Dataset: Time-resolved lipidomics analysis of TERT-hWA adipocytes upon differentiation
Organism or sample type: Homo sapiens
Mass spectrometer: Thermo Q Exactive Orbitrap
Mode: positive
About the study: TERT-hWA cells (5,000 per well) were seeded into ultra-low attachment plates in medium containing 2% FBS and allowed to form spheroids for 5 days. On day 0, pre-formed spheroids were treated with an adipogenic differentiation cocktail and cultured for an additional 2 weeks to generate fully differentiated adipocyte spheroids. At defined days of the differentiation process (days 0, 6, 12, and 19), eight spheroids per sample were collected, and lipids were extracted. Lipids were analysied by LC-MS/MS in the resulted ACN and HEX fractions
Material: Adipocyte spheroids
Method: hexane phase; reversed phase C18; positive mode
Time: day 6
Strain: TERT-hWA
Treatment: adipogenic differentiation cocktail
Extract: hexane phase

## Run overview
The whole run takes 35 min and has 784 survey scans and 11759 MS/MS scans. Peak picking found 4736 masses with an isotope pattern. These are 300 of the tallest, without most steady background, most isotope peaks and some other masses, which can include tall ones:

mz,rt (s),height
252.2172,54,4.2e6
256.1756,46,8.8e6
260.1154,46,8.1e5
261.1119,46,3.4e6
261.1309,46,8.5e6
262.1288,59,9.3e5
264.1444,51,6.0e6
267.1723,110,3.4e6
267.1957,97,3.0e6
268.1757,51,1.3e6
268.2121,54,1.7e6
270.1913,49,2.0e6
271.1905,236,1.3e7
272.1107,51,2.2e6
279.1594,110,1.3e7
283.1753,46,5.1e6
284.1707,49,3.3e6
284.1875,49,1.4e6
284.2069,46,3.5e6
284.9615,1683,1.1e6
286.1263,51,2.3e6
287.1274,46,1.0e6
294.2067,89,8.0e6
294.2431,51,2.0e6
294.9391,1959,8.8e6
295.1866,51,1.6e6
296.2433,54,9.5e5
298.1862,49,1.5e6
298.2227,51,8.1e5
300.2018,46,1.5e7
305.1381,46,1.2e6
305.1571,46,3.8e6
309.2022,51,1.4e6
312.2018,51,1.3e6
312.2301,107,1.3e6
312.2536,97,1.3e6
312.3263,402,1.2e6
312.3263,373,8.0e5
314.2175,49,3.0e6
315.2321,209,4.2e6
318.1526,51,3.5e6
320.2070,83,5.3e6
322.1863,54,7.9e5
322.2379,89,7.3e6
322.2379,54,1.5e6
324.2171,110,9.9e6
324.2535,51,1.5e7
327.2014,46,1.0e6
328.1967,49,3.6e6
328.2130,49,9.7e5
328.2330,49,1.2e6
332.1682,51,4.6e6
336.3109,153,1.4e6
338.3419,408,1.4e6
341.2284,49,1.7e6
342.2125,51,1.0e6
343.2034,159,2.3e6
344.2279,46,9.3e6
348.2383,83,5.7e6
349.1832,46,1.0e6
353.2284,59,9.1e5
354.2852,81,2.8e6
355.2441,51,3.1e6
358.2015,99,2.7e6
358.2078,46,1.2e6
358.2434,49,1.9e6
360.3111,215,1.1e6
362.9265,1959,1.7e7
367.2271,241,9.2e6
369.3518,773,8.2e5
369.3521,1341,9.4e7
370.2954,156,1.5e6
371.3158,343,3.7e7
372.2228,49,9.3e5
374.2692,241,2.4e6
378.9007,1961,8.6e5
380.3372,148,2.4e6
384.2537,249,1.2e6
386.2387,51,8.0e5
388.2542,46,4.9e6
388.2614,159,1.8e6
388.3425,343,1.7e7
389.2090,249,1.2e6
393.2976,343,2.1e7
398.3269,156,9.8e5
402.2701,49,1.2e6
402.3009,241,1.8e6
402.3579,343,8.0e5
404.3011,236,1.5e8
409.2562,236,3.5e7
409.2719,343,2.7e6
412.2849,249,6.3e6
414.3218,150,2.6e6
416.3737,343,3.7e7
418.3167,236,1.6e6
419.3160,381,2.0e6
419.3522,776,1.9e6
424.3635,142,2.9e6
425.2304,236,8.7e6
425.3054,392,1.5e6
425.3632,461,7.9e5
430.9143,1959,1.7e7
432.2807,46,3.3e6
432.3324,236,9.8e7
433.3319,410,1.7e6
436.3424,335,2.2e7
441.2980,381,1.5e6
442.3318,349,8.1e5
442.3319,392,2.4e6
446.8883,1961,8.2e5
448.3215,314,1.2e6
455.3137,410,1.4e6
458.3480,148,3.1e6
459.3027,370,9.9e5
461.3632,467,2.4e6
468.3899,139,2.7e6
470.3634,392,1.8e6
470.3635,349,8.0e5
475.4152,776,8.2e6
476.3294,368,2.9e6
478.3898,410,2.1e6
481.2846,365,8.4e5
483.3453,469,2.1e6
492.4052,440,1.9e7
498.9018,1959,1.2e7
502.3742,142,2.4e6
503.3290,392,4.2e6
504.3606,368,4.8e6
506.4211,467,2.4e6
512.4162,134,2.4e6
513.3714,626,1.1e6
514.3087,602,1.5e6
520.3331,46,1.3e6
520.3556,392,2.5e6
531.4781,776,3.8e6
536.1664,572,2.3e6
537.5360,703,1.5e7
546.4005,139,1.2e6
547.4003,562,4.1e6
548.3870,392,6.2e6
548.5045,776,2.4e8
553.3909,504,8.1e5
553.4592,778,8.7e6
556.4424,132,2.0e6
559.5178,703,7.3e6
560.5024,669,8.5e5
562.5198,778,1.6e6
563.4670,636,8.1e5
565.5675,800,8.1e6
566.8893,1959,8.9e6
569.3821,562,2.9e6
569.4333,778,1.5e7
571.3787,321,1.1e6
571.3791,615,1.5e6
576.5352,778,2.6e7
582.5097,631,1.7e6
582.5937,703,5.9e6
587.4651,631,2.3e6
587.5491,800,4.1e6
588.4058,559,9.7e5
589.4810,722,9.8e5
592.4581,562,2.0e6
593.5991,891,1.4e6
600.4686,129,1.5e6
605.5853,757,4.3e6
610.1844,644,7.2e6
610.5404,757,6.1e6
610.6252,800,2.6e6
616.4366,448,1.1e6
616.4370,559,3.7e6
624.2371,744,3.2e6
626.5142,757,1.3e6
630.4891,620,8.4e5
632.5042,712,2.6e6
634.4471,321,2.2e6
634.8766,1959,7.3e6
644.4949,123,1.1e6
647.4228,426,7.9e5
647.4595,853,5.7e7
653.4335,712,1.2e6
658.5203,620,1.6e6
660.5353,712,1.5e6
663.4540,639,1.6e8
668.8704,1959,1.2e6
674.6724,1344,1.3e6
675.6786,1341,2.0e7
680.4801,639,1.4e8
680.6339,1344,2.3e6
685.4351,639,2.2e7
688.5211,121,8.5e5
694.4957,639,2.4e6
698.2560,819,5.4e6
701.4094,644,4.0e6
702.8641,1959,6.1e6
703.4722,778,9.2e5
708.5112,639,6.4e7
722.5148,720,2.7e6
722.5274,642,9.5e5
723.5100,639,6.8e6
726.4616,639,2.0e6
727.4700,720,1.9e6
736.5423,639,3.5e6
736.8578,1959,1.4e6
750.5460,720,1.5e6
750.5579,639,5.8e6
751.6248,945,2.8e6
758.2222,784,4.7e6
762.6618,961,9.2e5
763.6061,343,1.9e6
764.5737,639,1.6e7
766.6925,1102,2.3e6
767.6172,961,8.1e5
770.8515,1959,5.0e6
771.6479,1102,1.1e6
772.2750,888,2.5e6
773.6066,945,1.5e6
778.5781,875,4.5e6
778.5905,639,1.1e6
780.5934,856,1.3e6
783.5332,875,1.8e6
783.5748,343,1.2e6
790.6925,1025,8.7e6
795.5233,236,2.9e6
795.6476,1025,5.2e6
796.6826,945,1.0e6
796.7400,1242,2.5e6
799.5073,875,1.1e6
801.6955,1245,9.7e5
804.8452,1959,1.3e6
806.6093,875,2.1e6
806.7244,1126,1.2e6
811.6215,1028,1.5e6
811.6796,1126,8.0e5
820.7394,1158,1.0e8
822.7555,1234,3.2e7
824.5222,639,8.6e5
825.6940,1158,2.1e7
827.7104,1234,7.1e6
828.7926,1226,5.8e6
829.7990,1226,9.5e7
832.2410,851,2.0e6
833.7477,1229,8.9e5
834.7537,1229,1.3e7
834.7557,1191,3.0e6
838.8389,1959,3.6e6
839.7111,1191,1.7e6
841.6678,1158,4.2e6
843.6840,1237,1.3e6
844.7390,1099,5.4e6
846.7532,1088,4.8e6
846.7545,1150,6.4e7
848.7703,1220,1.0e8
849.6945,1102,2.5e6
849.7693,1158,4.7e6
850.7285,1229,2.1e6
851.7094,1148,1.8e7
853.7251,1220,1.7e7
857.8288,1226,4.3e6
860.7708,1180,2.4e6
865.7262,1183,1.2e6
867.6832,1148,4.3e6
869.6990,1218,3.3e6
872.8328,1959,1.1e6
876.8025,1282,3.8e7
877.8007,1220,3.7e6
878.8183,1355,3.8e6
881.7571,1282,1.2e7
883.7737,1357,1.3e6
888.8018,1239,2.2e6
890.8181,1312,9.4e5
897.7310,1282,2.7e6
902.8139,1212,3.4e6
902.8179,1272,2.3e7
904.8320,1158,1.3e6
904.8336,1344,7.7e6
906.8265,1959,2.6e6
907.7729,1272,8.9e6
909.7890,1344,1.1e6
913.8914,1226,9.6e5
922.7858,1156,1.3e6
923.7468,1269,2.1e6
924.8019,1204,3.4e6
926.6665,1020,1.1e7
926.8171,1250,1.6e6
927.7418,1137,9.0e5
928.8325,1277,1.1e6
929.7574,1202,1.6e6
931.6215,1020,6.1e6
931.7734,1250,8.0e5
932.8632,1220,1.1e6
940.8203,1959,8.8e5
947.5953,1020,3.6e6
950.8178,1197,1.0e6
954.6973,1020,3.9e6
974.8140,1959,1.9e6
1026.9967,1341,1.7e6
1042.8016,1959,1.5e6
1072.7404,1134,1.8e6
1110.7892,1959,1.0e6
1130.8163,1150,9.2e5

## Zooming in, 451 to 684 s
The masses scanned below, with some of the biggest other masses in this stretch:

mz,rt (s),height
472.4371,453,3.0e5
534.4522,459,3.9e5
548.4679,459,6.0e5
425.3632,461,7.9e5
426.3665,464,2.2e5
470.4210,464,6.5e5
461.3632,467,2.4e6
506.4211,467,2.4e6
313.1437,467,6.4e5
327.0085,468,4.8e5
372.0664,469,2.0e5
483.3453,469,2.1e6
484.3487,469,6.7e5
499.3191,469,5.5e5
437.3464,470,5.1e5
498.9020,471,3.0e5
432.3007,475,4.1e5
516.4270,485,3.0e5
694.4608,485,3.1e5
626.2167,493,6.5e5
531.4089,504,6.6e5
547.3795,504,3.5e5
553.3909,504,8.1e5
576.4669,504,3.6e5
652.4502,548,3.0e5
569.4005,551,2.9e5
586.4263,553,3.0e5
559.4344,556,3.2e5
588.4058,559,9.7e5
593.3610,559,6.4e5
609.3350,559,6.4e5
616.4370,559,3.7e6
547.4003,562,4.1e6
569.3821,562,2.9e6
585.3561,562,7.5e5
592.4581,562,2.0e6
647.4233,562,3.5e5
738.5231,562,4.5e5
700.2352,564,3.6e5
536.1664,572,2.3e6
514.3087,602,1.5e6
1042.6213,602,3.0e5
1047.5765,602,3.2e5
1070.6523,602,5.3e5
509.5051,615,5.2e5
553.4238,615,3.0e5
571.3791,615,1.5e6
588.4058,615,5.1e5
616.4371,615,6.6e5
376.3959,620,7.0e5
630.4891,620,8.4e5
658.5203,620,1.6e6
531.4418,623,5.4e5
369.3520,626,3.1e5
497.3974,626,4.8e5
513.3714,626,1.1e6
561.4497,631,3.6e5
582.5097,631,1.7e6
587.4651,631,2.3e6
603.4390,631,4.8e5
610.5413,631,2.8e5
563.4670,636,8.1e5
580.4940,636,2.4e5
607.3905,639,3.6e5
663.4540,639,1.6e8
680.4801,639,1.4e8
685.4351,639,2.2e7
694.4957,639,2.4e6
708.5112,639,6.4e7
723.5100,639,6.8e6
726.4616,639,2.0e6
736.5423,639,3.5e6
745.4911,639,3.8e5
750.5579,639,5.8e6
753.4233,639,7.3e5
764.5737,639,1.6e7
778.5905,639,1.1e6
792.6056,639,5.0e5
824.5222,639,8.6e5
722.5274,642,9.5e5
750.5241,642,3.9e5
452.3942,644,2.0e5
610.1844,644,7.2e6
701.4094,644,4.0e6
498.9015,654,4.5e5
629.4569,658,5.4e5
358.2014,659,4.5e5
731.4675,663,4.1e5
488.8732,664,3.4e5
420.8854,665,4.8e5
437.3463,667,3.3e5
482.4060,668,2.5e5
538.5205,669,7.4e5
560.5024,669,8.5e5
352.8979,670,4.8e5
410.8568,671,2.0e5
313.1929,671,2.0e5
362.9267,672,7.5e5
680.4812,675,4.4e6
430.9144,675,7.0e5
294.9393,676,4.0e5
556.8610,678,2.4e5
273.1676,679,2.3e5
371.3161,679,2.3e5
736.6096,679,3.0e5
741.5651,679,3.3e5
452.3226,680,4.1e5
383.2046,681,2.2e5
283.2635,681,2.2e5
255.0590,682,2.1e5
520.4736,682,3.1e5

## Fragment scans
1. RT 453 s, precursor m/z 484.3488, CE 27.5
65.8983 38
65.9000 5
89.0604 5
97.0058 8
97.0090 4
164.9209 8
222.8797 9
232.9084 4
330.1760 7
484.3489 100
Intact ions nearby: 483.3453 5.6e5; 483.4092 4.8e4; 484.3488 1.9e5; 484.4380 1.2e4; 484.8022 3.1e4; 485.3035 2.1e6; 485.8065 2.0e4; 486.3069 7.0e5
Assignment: Composition C29H48NaO4+; not identified further. The selected precursor is its M+1 isotope peak.

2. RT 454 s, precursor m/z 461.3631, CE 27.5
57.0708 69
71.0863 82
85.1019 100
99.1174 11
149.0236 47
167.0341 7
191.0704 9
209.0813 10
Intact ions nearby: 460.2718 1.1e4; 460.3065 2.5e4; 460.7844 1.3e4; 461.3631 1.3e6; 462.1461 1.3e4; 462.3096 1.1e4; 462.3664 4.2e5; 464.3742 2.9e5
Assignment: Tentatively CC(C)CCCCCCCCOC(=O)c1ccccc1C(=O)OCCCCCCCC(C)C or a related isomer (C29H48O4, [M+H]+). Likely class: Benzene and substituted derivatives.
Ranked candidates for C29H48O4 [M+H]+:
CC(C)CCCCCCCCOC(=O)c1ccccc1C(=O)OCCCCCCCC(C)C 0.16
1-O-decyl 2-O-undecyl benzene-1,2-dicarboxylate, CCCCCCCCCCCOC(=O)c1ccccc1C(=O)OCCCCCCCCCC 0.08
CC(C)CCCCCCCCCCOC(=O)c1ccccc1C(=O)OCCCCCC(C)C 0.05
1-O-decyl 2-O-(9-methyldecyl) benzene-1,2-dicarboxylate, CCCCCCCCCCOC(=O)c1ccccc1C(=O)OCCCCCCCCC(C)C 0.04
2-O-(8-methylnonyl) 1-O-undecyl benzene-1,2-dicarboxylate, CCCCCCCCCCCOC(=O)c1ccccc1C(=O)OCCCCCCCC(C)C 0.03
other 0.64
Peak formulas, by exact mass:
57.0708 C4H9+
71.0863 C5H11+
85.1019 C6H13+
99.1174 C7H15+
149.0236 C8H5O3+
167.0341 C8H7O4+
191.0704 C11H11O3+
209.0813 C11H13O4+

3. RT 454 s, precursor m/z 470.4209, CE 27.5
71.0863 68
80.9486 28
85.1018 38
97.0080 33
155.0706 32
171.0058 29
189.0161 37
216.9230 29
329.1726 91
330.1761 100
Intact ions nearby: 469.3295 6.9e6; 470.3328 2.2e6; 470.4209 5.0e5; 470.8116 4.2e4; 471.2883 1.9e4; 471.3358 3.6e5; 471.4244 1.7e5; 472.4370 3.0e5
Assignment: Best ion formula, uncertain: C28H56NO4+. This scan alone may not settle the call. The spectrum may be mixed.

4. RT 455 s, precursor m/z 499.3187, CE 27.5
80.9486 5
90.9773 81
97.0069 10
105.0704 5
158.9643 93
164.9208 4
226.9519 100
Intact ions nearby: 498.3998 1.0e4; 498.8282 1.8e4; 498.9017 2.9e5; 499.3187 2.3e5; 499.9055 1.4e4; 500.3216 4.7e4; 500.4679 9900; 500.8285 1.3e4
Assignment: Appears at about the same time as scan 2, and together they fit one molecule, C29H48O4, as [M+H]+ there and [M+K]+ here. So this ion is probably C29H48KO4+.

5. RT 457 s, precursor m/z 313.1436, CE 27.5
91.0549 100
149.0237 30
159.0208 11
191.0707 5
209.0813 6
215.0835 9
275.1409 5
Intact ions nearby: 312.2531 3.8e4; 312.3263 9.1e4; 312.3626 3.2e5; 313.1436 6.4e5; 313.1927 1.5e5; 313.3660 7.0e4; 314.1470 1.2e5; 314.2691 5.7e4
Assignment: Likely Benzyl butyl phthalate, CCCCOC(=O)c1ccccc1C(=O)OCc1ccccc1 or a close isomer (C19H20O4, [M+H]+). Likely class: Benzene and substituted derivatives.
Peak formulas, by exact mass:
91.0549 C7H7+
149.0237 C8H5O3+
191.0707 C11H11O3+
209.0813 C11H13O4+

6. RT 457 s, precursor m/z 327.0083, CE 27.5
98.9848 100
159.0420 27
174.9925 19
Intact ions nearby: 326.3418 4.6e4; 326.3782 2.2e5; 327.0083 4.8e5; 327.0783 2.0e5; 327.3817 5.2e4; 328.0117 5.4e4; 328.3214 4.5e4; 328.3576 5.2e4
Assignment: Best ion formula, uncertain: C9H19Cl3O4P+.

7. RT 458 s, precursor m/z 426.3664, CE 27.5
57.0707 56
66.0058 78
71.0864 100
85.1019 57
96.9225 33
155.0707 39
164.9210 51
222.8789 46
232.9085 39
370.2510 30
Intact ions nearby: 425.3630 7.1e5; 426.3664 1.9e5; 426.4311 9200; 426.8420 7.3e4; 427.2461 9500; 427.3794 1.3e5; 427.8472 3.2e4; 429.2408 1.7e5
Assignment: Composition C26H49O4+; not identified further. The selected precursor is its M+1 isotope peak.

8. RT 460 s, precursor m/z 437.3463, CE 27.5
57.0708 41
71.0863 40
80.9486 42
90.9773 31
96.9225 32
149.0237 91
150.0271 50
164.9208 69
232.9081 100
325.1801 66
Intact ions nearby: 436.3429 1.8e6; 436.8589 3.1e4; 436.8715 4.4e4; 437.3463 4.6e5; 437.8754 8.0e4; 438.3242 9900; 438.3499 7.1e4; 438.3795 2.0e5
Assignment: Composition C26H46NO4+; not identified further. The selected precursor is its M+1 isotope peak.

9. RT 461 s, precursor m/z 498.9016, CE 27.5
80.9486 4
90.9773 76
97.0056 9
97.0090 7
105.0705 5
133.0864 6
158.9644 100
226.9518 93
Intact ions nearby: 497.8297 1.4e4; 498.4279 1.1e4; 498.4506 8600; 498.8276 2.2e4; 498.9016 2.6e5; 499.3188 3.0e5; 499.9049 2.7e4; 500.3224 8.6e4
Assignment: Reads as salt cluster ion. The spectrum may be mixed.

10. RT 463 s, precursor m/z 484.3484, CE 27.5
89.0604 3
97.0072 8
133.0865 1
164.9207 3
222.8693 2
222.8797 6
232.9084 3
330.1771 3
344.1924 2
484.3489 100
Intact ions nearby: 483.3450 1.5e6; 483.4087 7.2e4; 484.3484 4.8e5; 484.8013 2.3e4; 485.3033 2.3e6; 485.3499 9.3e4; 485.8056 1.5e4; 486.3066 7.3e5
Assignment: Best ion formula, uncertain: C29H48NaO4+. The selected precursor is its M+1 isotope peak.

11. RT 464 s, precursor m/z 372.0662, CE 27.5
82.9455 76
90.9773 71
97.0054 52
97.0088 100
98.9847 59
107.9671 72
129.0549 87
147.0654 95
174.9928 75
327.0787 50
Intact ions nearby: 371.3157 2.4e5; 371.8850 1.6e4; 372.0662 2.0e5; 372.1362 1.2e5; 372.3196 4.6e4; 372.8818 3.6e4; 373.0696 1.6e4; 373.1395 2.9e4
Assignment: By mass alone: 129.0549 C6H9O3+.

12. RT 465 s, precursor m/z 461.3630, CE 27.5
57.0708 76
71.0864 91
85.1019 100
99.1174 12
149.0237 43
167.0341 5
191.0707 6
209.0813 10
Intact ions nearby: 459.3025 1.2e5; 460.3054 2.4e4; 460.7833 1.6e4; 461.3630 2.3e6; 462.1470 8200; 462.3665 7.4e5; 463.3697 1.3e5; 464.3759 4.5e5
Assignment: Tentatively CC(C)CCCCCCCCOC(=O)c1ccccc1C(=O)OCCCCCCCC(C)C or a related isomer (C29H48O4, [M+H]+). Likely class: Benzene and substituted derivatives.
Ranked candidates for C29H48O4 [M+H]+:
CC(C)CCCCCCCCOC(=O)c1ccccc1C(=O)OCCCCCCCC(C)C 0.16
1-O-decyl 2-O-undecyl benzene-1,2-dicarboxylate, CCCCCCCCCCCOC(=O)c1ccccc1C(=O)OCCCCCCCCCC 0.08
CC(C)CCCCCCCCCCOC(=O)c1ccccc1C(=O)OCCCCCC(C)C 0.05
1-O-decyl 2-O-(9-methyldecyl) benzene-1,2-dicarboxylate, CCCCCCCCCCOC(=O)c1ccccc1C(=O)OCCCCCCCCC(C)C 0.04
2-O-(8-methylnonyl) 1-O-undecyl benzene-1,2-dicarboxylate, CCCCCCCCCCCOC(=O)c1ccccc1C(=O)OCCCCCCCC(C)C 0.03
other 0.64
Peak formulas, by exact mass:
57.0708 C4H9+
71.0864 C5H11+
85.1019 C6H13+
99.1174 C7H15+
149.0237 C8H5O3+
167.0341 C8H7O4+
191.0707 C11H11O3+
209.0813 C11H13O4+

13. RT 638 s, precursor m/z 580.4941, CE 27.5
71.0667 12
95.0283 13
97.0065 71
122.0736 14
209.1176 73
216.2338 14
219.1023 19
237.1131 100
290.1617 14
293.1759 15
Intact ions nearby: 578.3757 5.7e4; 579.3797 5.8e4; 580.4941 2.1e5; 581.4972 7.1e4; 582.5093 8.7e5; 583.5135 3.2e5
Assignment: Composition C35H66NO5+; not identified further. Another ion of the same compound would help confirm this.
Peak formulas, by exact mass:
122.0736 C8H10O+•
209.1176 C12H17O3+
216.2338 C13H30NO+
219.1023 C13H15O3+
237.1131 C13H17O4+
293.1759 C17H25O4+

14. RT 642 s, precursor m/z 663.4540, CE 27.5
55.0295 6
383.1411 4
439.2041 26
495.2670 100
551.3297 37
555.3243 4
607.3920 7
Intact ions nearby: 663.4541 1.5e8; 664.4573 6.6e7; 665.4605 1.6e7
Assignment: Tris(2,4-di-tert-butylphenyl)phosphate, C42H63O4P, [M+H]+, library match (level 2). SMILES CC(C)(C)c1ccc(OP(=O)(Oc2ccc(C(C)(C)C)cc2C(C)(C)C)Oc2ccc(C(C)(C)C)cc2C(C)(C)C)c(C(C)(C)C)c1. Belongs to Organic acids and derivatives / Organic phosphoric acids and derivatives.
Peak formulas, by exact mass:
383.1411 C22H24O4P+
439.2041 C26H32O4P+
495.2670 C30H40O4P+
551.3297 C34H48O4P+
607.3920 C38H56O4P+ (C4H8 lost)

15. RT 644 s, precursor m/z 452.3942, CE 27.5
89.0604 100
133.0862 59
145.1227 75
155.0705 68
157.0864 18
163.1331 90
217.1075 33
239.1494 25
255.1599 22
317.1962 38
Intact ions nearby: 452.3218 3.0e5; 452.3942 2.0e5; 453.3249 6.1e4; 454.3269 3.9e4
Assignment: C24H54NO6+; most likely C24H50O6 as [M+NH4]+. No structure assigned. The spectrum may be mixed.
Ranked candidates for C24H50O6 [M+NH4]+:
CCCCCCCCCCCCCCOCCOCCOCCOCCOCCO 0.15
CCCCCCCCCCOCCOCCOCCOCCOCCOCCCC 0.09
other 0.76
Peak formulas, by exact mass:
145.1227 C8H17O2+
155.0705 C8H11O3+
157.0864 C8H13O3+
163.1331 C8H19O3+
239.1494 C10H23O6+

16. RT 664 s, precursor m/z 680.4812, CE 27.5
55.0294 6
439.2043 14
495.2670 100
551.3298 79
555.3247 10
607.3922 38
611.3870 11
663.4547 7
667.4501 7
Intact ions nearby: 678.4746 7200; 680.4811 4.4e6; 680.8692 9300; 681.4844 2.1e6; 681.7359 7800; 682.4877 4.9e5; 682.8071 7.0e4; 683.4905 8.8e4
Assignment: Tentatively Tris(2,4-di-tert-butylphenyl)phosphate, CC(C)(C)c1ccc(OP(=O)(Oc2ccc(C(C)(C)C)cc2C(C)(C)C)Oc2ccc(C(C)(C)C)cc2C(C)(C)C)c(C(C)(C)C)c1 (C42H63O4P, [M+NH4]+). Likely class: Organic phosphoric acids and derivatives.
Ranked candidates for C42H63O4P [M+NH4]+:
Tris(2,4-di-tert-butylphenyl)phosphate, CC(C)(C)c1ccc(OP(=O)(Oc2ccc(C(C)(C)C)cc2C(C)(C)C)Oc2ccc(C(C)(C)C)cc2C(C)(C)C)c(C(C)(C)C)c1 0.64
other 0.36
Peak formulas, by exact mass:
439.2043 C26H32O4P+
495.2670 C30H40O4P+
551.3298 C34H48O4P+
607.3922 C38H56O4P+ (C4H11N lost)
663.4547 C42H64O4P+ (NH3 lost)

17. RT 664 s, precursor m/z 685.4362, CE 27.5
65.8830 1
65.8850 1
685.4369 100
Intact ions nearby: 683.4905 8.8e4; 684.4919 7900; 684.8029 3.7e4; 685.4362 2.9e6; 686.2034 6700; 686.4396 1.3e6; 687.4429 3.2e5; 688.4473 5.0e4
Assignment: This mass peaks at the same time as that of scan 14, and together they fit one molecule, C42H63O4P, as [M+H]+ there and [M+Na]+ here. The ion is then C42H63NaO4P+.

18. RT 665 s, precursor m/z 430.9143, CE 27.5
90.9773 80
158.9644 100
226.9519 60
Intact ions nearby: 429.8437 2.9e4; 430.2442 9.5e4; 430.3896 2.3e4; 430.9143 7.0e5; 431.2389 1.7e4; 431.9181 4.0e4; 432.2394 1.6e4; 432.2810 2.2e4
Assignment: Reads as salt cluster ion.

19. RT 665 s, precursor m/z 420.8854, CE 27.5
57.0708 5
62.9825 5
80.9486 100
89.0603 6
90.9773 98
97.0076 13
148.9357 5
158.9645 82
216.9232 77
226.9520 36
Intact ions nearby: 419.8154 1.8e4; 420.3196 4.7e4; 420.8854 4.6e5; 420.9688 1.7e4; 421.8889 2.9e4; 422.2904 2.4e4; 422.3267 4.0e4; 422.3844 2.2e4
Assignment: Reads as inorganic or metal-containing ion.

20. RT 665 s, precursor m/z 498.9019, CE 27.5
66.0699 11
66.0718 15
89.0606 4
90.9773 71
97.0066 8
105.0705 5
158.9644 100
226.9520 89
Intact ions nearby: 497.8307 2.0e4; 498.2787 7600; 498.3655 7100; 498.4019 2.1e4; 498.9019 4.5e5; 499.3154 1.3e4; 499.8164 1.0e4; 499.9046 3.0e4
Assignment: Reads as salt cluster ion.

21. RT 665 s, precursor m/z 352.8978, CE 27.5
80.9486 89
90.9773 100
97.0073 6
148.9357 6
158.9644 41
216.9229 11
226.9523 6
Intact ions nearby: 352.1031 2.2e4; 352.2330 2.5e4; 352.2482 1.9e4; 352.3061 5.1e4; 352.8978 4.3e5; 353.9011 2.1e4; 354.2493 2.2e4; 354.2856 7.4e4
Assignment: Reads as inorganic or metal-containing ion.

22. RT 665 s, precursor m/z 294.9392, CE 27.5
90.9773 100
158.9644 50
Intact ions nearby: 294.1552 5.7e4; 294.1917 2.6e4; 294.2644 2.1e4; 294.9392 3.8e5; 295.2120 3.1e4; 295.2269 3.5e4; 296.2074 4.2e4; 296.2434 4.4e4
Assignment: Reads as salt cluster ion.

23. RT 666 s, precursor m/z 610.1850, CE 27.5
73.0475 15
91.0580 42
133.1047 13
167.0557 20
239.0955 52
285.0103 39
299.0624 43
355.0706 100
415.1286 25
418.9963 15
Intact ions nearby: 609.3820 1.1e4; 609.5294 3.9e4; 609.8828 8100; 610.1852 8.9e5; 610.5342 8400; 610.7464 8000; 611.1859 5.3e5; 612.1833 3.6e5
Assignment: Reads as siloxane background ion.

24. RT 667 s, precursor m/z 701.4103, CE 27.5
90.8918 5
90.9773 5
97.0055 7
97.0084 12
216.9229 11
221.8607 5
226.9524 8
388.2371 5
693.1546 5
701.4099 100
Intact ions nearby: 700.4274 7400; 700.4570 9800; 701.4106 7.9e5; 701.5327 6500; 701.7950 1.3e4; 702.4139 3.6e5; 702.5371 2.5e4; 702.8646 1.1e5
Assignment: Composition C42H63KO4P+; not identified further. Another ion of the same compound would help confirm this.

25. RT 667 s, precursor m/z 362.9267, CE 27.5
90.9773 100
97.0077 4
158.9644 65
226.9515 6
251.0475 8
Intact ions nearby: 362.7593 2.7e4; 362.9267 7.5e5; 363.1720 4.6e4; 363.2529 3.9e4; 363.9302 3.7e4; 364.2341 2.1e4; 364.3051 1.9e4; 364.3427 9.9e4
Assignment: Reads as salt cluster ion.

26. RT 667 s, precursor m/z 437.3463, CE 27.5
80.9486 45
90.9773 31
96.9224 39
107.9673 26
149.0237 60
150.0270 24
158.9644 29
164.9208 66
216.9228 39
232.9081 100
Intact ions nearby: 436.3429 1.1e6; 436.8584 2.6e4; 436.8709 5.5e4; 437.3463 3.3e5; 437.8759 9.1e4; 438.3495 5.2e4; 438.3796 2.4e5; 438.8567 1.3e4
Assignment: Composition C26H46NO4+; not identified further. The selected precursor is its M+1 isotope peak.

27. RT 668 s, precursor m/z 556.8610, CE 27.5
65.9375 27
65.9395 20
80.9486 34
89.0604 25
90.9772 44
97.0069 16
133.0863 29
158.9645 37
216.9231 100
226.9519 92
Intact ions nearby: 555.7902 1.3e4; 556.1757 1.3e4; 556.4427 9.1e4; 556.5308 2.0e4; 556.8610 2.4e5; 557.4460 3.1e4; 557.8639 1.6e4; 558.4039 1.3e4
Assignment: Reads as inorganic or metal-containing ion.

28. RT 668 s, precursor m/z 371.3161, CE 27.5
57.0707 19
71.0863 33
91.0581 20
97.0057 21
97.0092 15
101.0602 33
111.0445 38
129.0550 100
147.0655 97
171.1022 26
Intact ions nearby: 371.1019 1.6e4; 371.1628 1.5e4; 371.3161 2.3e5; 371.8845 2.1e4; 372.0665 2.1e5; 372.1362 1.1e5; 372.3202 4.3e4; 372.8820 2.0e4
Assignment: Tentatively Di(2-ethylhexyl) adipate, CCCCC(CC)COC(=O)CCCCC(=O)OCC(CC)CCCC (C22H42O4, [M+H]+). Likely class: Fatty Acyls.
Ranked candidates for C22H42O4 [M+H]+:
Di(2-ethylhexyl) adipate, CCCCC(CC)COC(=O)CCCCC(=O)OCC(CC)CCCC 0.66
Dioctyl adipate, CCCCCCCCOC(=O)CCCCC(=O)OCCCCCCCC 0.08
other 0.26
Peak formulas, by exact mass:
57.0707 C4H9+
71.0863 C5H11+
101.0602 C5H9O2+
111.0445 C6H7O2+
129.0550 C6H9O3+
147.0655 C6H11O4+
171.1022 C9H15O3+

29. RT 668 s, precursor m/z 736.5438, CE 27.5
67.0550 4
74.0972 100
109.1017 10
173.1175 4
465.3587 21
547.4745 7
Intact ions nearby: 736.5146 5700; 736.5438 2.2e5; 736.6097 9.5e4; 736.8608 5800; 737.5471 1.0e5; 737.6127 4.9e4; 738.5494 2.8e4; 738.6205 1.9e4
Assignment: By mass alone: 109.1017 C8H13+, 74.0972 C4H12N+.

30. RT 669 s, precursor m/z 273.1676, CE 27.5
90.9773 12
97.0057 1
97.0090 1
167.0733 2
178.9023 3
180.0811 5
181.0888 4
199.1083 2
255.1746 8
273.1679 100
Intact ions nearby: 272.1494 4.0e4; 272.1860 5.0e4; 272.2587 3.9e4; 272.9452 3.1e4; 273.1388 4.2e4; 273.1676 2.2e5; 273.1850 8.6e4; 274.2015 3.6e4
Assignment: Composition C12H26NaO5+; not identified further. Another ion of the same compound would help confirm this. The spectrum may be mixed.

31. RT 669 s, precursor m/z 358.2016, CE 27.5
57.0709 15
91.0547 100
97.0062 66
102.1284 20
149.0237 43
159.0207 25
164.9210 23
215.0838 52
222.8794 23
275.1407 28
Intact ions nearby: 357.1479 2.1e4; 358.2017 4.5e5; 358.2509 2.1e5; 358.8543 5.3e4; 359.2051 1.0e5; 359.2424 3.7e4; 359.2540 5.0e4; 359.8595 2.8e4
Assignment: Best ion formula, uncertain: C21H28NO4+. This scan alone may not settle the call.

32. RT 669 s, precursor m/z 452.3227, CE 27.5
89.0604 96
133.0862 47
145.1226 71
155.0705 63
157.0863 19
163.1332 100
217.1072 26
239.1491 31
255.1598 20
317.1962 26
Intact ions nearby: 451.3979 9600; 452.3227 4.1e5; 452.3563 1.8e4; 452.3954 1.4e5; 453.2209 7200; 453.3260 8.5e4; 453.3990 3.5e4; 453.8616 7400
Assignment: Likely Bis[2-(2-butoxyethoxy)ethyl] hexandioate, CCCCOCCOCCOC(=O)CCCCC(=O)OCCOCCOCCCC (C22H42O8, [M+NH4]+).
Ranked candidates for C22H42O8 [M+NH4]+:
Bis[2-(2-butoxyethoxy)ethyl] hexandioate, CCCCOCCOCCOC(=O)CCCCC(=O)OCCOCCOCCCC 0.72
other 0.28
Peak formulas, by exact mass:
89.0604 C4H9O2+
133.0862 C6H13O3+
145.1226 C8H17O2+ (*CCOCCOCCCC)
155.0705 C8H11O3+
157.0863 C8H13O3+
163.1332 C8H19O3+ (*OCCOCCOCCCC)
217.1072 C10H17O5+
239.1491 C10H23O6+

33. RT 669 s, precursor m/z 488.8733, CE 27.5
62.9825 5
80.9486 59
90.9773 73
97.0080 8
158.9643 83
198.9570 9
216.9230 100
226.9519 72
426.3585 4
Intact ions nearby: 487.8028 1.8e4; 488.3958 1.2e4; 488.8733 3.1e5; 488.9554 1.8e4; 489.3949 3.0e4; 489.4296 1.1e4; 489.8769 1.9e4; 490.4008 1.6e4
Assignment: Reads as inorganic or metal-containing ion.

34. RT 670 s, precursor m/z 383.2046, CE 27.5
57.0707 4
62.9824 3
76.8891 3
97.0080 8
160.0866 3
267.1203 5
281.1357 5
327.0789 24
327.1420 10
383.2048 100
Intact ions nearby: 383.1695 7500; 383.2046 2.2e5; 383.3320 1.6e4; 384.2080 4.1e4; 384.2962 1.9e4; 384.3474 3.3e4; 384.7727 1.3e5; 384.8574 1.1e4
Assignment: Composition C18H32NaO7+; not identified further.

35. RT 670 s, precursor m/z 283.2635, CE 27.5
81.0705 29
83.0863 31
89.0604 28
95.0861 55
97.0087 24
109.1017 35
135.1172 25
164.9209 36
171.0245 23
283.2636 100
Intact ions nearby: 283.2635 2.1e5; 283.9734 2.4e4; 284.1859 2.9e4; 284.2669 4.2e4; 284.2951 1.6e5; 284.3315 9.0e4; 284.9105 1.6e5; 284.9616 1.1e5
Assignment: C18H35O2+; most likely C18H34O2 as [M+H]+. No structure assigned.
Peak formulas, by exact mass:
81.0705 C6H9+
83.0863 C6H11+
95.0861 C7H11+
109.1017 C8H13+
135.1172 C10H15+
283.2636 C18H35O2+ (precursor)

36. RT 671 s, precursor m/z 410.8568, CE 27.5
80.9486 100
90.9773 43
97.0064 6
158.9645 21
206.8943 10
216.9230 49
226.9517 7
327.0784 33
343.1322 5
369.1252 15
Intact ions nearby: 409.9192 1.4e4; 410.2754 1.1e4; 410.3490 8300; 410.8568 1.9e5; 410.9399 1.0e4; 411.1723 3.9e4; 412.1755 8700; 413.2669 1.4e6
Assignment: Probably not a sample metabolite as such: salt cluster ion, C4H4O8Cl2Na7+.

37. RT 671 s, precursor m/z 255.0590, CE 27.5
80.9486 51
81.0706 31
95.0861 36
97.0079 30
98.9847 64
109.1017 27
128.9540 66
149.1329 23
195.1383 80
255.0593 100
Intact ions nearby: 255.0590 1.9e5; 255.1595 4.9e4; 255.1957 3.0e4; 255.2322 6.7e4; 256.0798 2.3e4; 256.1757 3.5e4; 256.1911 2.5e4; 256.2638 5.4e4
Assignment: Unassigned.

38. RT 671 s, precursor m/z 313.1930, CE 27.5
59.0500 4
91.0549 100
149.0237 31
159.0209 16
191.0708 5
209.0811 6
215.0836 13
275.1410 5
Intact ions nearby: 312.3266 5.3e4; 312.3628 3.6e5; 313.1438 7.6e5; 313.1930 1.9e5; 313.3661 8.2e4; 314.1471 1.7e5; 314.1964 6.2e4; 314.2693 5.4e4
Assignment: Tentative formulas, best first: C17H30O3P+ 0.40. By mass alone: 91.0549 C7H7+. The spectrum may be mixed.

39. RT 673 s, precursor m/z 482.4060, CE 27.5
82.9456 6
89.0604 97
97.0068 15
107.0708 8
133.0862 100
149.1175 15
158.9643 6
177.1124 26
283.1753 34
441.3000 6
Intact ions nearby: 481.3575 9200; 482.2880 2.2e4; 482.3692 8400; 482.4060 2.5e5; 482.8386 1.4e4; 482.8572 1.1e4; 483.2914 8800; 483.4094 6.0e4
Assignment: C25H56NO7+; most likely C25H52O7 as [M+NH4]+. No structure assigned. Likely class: Organooxygen compounds.
Ranked candidates for C25H52O7 [M+NH4]+:
CCCCCCCCCCCCCOCCOCCOCCOCCOCCOCCO 0.27
CCCCCCCCCCCC(C)OCCOCCOCCOCCOCCOCCO (in silico) 0.08
other 0.65
Peak formulas, by exact mass:
107.0708 C4H11O3+
149.1175 C7H17O3+

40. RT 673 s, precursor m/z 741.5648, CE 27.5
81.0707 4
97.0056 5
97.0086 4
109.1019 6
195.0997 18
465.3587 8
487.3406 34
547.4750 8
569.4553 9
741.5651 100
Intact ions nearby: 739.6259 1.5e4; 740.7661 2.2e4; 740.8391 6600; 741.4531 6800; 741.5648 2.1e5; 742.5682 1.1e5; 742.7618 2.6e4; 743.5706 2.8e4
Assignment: Best ion formula, uncertain: C44H78NaO7+.
Peak formulas, by exact mass:
81.0707 C6H9+
109.1019 C8H13+
195.0997 C9H16NaO3+
465.3587 C28H49O5+
487.3406 C28H48NaO5+
547.4750 C35H63O4+
569.4553 C35H62NaO4+
741.5651 C44H78NaO7+ (precursor)

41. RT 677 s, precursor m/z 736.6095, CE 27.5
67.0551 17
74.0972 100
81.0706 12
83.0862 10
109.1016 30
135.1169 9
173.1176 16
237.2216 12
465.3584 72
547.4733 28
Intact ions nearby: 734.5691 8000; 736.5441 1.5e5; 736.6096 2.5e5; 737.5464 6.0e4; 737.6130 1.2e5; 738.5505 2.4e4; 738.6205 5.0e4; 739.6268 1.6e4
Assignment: Composition C44H82NO7+; not identified further. Likely class: Glycerolipids.
Peak formulas, by exact mass:
67.0551 C5H7+
81.0706 C6H9+
83.0862 C6H11+
109.1016 C8H13+
135.1169 C10H15+
173.1176 C9H17O3+
237.2216 C16H29O+
465.3584 C28H49O5+
547.4733 C35H63O4+

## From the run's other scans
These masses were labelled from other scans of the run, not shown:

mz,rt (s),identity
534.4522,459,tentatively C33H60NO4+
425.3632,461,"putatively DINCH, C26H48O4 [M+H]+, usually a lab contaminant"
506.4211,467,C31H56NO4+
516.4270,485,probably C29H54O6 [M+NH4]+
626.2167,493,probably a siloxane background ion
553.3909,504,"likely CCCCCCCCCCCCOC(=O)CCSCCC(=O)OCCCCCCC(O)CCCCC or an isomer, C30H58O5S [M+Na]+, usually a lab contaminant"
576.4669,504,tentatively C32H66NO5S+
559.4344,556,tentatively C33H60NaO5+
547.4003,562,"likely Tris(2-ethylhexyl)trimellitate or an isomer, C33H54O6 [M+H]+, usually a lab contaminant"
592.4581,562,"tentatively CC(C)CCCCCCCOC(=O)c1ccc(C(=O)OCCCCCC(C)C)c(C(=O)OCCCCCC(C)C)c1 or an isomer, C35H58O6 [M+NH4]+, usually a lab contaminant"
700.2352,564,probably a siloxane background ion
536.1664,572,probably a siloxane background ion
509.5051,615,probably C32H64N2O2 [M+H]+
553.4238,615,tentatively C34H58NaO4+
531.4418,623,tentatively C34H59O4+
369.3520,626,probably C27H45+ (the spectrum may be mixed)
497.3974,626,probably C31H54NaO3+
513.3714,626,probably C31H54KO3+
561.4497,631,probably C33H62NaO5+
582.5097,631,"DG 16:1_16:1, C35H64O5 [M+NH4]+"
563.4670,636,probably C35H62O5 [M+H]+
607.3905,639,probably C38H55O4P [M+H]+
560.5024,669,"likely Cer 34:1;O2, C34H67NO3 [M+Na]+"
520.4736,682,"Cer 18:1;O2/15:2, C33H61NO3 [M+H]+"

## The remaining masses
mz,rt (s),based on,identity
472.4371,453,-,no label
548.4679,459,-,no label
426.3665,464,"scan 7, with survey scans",probably an isotope peak of 425.3632
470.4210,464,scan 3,tentatively C28H56NO4+ (the spectrum may be mixed)
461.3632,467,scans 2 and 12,"tentatively CC(C)CCCCCCCCOC(=O)c1ccccc1C(=O)OCCCCCCCC(C)C or an isomer, C29H48O4 [M+H]+, usually a lab contaminant"
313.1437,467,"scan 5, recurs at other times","likely Benzyl butyl phthalate or an isomer, C19H20O4 [M+H]+, usually a lab contaminant (perhaps background, or a peak's tail)"
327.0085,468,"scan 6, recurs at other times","tentatively C9H19Cl3O4P+ (perhaps background, or a peak's tail)"
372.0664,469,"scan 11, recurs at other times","no label (perhaps background, or a peak's tail)"
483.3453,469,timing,"probably [M+Na]+ of the molecule that gives 461.3632 (C29H48O4), usually a lab contaminant"
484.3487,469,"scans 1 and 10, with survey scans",probably an isotope peak of 483.3453
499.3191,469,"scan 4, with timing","probably [M+K]+ of the molecule that gives 461.3632 (C29H48O4), usually a lab contaminant"
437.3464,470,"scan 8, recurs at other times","perhaps an isotope peak of C26H46NO4+ (perhaps background, or a peak's tail)"
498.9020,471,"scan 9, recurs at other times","probably a salt cluster ion (perhaps background, or a peak's tail)"
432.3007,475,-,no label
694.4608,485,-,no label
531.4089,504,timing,"probably [M+H]+ of the molecule that gives 553.3909 (likely CCCCCCCCCCCCOC(=O)CCSCCC(=O)OCCCCCCC(O)CCCCC or an isomer), usually a lab contaminant"
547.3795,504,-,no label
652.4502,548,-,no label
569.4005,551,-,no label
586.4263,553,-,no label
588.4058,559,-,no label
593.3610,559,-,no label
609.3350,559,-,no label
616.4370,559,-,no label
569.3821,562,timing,"probably [M+Na]+ of the molecule that gives 547.4003 (likely Tris(2-ethylhexyl)trimellitate or an isomer), usually a lab contaminant"
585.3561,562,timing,"probably [M+K]+ of the molecule that gives 547.4003 (likely Tris(2-ethylhexyl)trimellitate or an isomer), usually a lab contaminant"
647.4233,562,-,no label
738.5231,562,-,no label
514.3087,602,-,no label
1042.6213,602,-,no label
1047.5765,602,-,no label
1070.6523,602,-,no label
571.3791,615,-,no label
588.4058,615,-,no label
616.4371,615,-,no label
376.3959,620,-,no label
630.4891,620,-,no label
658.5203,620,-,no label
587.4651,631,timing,probably [M+Na]+ of the molecule that gives 582.5097 (DG 16:1_16:1)
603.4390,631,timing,probably [M+K]+ of the molecule that gives 582.5097 (DG 16:1_16:1)
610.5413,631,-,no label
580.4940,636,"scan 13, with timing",probably [M+NH4]+ of the molecule that gives 563.4670 (C35H62O5)
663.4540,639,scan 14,"putatively Tris(2,4-di-tert-butylphenyl)phosphate, C42H63O4P [M+H]+, usually a lab contaminant"
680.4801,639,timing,"probably [M+NH4]+ of the molecule that gives 663.4540 (putatively Tris(2,4-di-tert-butylphenyl)phosphate), usually a lab contaminant"
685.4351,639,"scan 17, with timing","probably [M+Na]+ of the molecule that gives 663.4540 (putatively Tris(2,4-di-tert-butylphenyl)phosphate), usually a lab contaminant"
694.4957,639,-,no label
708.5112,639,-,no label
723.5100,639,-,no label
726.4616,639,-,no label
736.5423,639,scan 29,no label
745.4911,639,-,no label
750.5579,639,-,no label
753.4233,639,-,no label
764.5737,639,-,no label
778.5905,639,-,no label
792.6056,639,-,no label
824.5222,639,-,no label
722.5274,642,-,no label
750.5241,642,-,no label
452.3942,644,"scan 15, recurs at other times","probably C24H50O6 [M+NH4]+ (the spectrum may be mixed) (perhaps background, or a peak's tail)"
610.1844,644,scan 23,probably a siloxane background ion
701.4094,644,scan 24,probably C42H63KO4P+
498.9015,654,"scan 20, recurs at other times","probably a salt cluster ion (perhaps background, or a peak's tail)"
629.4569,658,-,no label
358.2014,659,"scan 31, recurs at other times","tentatively C21H28NO4+ (perhaps background, or a peak's tail)"
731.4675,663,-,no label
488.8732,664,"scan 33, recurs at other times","probably an inorganic or metal-containing ion (perhaps background, or a peak's tail)"
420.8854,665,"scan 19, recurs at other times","probably an inorganic or metal-containing ion (perhaps background, or a peak's tail)"
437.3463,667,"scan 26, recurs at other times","perhaps an isotope peak of C26H46NO4+ (perhaps background, or a peak's tail)"
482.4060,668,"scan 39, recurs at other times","probably C25H52O7 [M+NH4]+ (perhaps background, or a peak's tail)"
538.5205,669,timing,probably [M+H]+ of the molecule that gives 560.5024 (likely Cer 34:1;O2)
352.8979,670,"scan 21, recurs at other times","probably an inorganic or metal-containing ion (perhaps background, or a peak's tail)"
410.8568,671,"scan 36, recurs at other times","probably a salt cluster ion (perhaps background, or a peak's tail)"
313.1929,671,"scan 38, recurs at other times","no label (perhaps background, or a peak's tail)"
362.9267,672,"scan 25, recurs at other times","probably a salt cluster ion (perhaps background, or a peak's tail)"
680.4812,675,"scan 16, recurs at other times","tentatively Tris(2,4-di-tert-butylphenyl)phosphate, C42H63O4P [M+NH4]+, usually a lab contaminant (perhaps background, or a peak's tail)"
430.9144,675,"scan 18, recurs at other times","probably a salt cluster ion (perhaps background, or a peak's tail)"
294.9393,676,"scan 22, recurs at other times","probably a salt cluster ion (perhaps background, or a peak's tail)"
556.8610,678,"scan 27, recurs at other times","probably an inorganic or metal-containing ion (perhaps background, or a peak's tail)"
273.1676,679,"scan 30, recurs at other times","probably C12H26NaO5+ (the spectrum may be mixed) (perhaps background, or a peak's tail)"
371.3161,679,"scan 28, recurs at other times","tentatively Di(2-ethylhexyl) adipate, C22H42O4 [M+H]+, usually a lab contaminant (perhaps background, or a peak's tail)"
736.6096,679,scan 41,C44H82NO7+
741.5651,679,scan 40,tentatively C44H78NaO7+
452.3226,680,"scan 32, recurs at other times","likely Bis[2-(2-butoxyethoxy)ethyl] hexandioate, C22H42O8 [M+NH4]+, usually a lab contaminant (perhaps background, or a peak's tail)"
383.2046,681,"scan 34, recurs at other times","probably C18H32NaO7+ (perhaps background, or a peak's tail)"
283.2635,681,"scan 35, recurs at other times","probably C18H34O2 [M+H]+ (perhaps background, or a peak's tail)"
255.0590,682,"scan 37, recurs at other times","no label (perhaps background, or a peak's tail)"

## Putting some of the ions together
- At 467 s, 3 masses probably come from one molecule, tentatively CC(C)CCCCCCCCOC(=O)c1ccccc1C(=O)OCCCCCCCC(C)C or an isomer (C29H48O4), usually a lab contaminant: 461.3632 [M+H]+, 483.3453 [M+Na]+ and 499.3191 [M+K]+.
- At 504 s, 2 masses probably come from one molecule, likely CCCCCCCCCCCCOC(=O)CCSCCC(=O)OCCCCCCC(O)CCCCC or an isomer (C30H58O5S), usually a lab contaminant: 553.3909 [M+Na]+ and 531.4089 [M+H]+.
- At 562 s, 3 masses probably come from one molecule, likely Tris(2-ethylhexyl)trimellitate or an isomer (C33H54O6), usually a lab contaminant: 547.4003 [M+H]+, 569.3821 [M+Na]+ and 585.3561 [M+K]+.
- At 631 s, 3 masses probably come from one molecule, DG 16:1_16:1 (C35H64O5): 582.5097 [M+NH4]+, 587.4651 [M+Na]+ and 603.4390 [M+K]+.
- At 636 s, 2 masses probably come from one molecule, C35H62O5: 563.4670 [M+H]+ and 580.4940 [M+NH4]+.
- At 639 s, 3 masses probably come from one molecule, putatively Tris(2,4-di-tert-butylphenyl)phosphate (C42H63O4P), usually a lab contaminant: 663.4540 [M+H]+, 685.4351 [M+Na]+ and 680.4801 [M+NH4]+.
- At 669 s, 2 masses probably come from one molecule, likely Cer 34:1;O2 (C34H67NO3): 560.5024 [M+Na]+ and 538.5205 [M+H]+.